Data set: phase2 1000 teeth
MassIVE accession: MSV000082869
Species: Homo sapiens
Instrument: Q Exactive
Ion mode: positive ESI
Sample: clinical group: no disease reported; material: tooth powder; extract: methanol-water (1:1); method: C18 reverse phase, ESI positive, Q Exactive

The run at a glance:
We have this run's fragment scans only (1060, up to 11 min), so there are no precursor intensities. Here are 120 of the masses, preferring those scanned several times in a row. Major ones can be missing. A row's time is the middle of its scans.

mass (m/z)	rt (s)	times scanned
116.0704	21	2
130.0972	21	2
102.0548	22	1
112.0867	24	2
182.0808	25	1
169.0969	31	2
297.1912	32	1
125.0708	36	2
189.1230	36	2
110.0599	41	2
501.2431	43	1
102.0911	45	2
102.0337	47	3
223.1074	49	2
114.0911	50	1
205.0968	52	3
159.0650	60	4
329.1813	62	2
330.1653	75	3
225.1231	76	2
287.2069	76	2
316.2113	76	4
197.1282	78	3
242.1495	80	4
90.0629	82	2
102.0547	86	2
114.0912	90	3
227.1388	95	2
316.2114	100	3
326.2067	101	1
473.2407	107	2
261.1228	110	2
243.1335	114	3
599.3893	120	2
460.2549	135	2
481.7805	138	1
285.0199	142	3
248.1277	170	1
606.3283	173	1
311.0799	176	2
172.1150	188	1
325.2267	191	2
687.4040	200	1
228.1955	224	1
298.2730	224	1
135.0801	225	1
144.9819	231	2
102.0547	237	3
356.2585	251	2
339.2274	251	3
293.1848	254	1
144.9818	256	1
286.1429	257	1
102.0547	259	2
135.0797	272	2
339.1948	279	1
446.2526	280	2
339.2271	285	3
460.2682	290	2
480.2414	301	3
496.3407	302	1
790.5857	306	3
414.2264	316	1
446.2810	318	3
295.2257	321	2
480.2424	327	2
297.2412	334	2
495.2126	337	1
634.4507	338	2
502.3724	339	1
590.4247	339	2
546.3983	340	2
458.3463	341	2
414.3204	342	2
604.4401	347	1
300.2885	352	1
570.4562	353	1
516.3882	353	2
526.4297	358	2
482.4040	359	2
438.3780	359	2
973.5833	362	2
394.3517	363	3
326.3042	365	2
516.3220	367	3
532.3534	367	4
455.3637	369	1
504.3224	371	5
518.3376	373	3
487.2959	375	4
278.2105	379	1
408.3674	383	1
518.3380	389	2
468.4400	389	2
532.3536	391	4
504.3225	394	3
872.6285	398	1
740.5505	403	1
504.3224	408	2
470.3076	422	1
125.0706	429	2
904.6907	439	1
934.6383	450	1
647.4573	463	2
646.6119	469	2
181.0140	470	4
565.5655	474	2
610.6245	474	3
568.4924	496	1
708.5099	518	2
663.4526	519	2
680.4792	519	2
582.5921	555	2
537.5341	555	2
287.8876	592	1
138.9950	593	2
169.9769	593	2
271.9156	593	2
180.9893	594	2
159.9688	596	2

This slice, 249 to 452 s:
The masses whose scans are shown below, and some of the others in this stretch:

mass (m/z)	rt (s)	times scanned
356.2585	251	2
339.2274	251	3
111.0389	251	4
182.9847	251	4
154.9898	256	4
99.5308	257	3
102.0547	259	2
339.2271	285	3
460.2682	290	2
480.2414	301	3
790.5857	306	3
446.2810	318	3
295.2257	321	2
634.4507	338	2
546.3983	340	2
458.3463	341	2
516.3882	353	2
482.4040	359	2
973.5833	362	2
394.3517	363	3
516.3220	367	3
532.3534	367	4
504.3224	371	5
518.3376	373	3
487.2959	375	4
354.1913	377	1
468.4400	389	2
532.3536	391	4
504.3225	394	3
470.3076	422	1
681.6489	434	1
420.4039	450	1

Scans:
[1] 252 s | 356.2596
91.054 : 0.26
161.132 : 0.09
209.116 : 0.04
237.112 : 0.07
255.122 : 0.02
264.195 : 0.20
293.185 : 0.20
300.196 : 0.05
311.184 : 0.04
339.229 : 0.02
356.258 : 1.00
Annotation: Tentative composition C23H34NO2+. A better scan would help confirm this. Confidence 0.65.
Possible structures for C23H34NO2 [M]+ (probability): CC(C)(C)c1ccc(OCCOCC[N+](C)(C)Cc2ccccc2)cc1 (0.10) | other (0.90)

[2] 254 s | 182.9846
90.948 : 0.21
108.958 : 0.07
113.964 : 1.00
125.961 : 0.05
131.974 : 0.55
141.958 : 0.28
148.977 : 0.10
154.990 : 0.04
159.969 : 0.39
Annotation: Likely iron adduct ion: FeC5H7N2O2+. Confidence 0.91.

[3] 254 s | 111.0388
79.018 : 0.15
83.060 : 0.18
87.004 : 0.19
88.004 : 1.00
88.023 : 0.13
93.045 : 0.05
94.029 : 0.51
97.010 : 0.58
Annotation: Not annotated.

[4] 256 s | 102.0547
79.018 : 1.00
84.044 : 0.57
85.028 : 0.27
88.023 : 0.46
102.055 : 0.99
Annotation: Neutral losses: NH3 to 85.028, H2O to 84.044. Fragment formulas: 85.028 C4H5O2+, 84.044 C4H6NO+. Ion C4H8NO2+, likely [M+H]+ of C4H7NO2; structure open.

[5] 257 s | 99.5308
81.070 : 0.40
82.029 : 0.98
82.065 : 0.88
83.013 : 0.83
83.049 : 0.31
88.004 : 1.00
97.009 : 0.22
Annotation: Unassigned.

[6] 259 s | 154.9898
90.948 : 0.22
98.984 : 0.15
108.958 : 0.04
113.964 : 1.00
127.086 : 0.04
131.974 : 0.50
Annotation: Likely inorganic or metal-containing ion. Confidence 0.80.

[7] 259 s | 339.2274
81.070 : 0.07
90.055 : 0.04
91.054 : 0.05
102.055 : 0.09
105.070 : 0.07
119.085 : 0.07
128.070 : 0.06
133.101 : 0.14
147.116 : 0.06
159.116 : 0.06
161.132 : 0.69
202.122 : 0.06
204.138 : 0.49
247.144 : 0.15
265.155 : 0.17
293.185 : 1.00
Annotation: Neutral losses: C2H6O to 293.185. Peaks explained: 293.185 C16H25N2O3+, 265.155 C14H21N2O3+, 204.138 C13H18NO+, 161.132 C12H17+, 133.101 C10H13+, 102.055 C4H8NO2+. Ion C18H31N2O4+, likely [M+H]+ of C18H30N2O4; structure open. Confidence 0.72.

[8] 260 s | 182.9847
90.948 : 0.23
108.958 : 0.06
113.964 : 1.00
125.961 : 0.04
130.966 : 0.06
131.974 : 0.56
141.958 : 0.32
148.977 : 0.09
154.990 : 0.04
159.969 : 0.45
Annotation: Likely iron adduct ion: FeC5H7N2O2+. Confidence 0.91.

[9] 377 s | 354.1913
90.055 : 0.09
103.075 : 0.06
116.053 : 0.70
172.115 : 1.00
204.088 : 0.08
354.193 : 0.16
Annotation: Fragments with one fitting formula: 103.075 C5H11O2+, 90.055 C3H8NO2+.

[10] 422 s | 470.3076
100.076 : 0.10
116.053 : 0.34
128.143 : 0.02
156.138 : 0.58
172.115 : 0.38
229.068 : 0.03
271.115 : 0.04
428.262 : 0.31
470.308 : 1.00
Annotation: Neutral losses: C3H6 to 428.262. Fragments with one fitting formula: 156.138 C9H18NO+, 100.076 C5H10NO+. Formula candidates: C29H44NO2S+ 0.40.

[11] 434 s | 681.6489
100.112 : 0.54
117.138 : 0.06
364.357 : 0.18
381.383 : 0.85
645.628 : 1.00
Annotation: Neutral losses: 2 H2O to 645.628. Peaks explained: 645.628 C42H81N2O2+, 381.383 C24H49N2O+, 364.357 C24H46NO+, 100.112 C6H14N+. Tentatively CCCCCCC(O)CCCCCCCCCCC(=O)NCCCCCCNC(=O)CCCCCCCCCCC(O)CCCCCC or a related isomer (C42H84N2O4, [M+H]+). Confidence 0.59.

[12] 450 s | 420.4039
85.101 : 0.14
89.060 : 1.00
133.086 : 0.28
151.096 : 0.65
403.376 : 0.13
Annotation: Neutral losses: NH3 to 403.376. Tentatively 2-[2-(2-octadecoxyethoxy)ethoxy]ethanol, CCCCCCCCCCCCCCCCCCOCCOCCOCCO or a related isomer (C24H50O4, [M+NH4]+). Confidence 0.66.

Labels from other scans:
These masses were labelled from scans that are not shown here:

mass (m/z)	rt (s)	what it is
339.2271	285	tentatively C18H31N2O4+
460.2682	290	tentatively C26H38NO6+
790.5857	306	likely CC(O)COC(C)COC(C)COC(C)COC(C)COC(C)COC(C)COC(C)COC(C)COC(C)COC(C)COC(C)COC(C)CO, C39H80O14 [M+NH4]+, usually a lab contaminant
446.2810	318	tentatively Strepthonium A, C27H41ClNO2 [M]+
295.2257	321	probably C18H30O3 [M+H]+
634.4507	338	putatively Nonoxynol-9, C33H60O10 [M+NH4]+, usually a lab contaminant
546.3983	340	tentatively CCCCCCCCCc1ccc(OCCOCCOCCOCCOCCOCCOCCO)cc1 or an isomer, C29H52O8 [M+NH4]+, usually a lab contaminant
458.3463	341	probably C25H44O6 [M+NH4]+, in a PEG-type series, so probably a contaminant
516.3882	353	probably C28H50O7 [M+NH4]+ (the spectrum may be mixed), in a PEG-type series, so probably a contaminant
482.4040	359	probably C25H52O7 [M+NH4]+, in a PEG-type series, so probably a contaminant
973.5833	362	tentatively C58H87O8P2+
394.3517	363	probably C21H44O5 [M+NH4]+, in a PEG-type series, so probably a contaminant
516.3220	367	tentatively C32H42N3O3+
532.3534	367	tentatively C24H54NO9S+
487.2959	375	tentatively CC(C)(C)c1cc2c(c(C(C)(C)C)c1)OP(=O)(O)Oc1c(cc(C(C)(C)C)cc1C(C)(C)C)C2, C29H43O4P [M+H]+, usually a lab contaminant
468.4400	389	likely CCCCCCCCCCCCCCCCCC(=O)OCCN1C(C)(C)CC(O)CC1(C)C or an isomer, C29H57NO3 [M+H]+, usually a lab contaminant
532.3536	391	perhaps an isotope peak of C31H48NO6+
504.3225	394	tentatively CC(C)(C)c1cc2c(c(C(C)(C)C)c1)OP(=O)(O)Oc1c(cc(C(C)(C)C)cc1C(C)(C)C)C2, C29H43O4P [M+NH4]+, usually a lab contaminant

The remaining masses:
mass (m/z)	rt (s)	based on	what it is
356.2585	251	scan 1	tentatively C23H34NO2+
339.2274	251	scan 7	probably C18H30N2O4 [M+H]+
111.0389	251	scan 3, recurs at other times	unlabelled (perhaps background, or a peak's tail)
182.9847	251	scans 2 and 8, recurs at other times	probably an iron adduct ion (perhaps background, or a peak's tail)
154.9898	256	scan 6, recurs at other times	probably an inorganic or metal-containing ion (perhaps background, or a peak's tail)
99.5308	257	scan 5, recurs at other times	unlabelled (perhaps background, or a peak's tail)
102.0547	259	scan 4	probably C4H7NO2 [M+H]+
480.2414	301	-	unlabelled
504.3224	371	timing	probably [M+NH4]+ of the molecule that gives 487.2959 (C29H43O4P), usually a lab contaminant
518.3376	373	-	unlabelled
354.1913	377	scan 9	unlabelled
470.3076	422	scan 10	unlabelled
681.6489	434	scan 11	tentatively CCCCCCC(O)CCCCCCCCCCC(=O)NCCCCCCNC(=O)CCCCCCCCCCC(O)CCCCCC or an isomer, C42H84N2O4 [M+H]+, usually a lab contaminant
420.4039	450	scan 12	tentatively 2-[2-(2-octadecoxyethoxy)ethoxy]ethanol or an isomer, C24H50O4 [M+NH4]+, usually a lab contaminant

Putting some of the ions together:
- At 375 s, 2 masses probably come from one molecule, tentatively CC(C)(C)c1cc2c(c(C(C)(C)C)c1)OP(=O)(O)Oc1c(cc(C(C)(C)C)cc1C(C)(C)C)C2 (C29H43O4P), usually a lab contaminant: 487.2959 [M+H]+ and 504.3224 [M+NH4]+.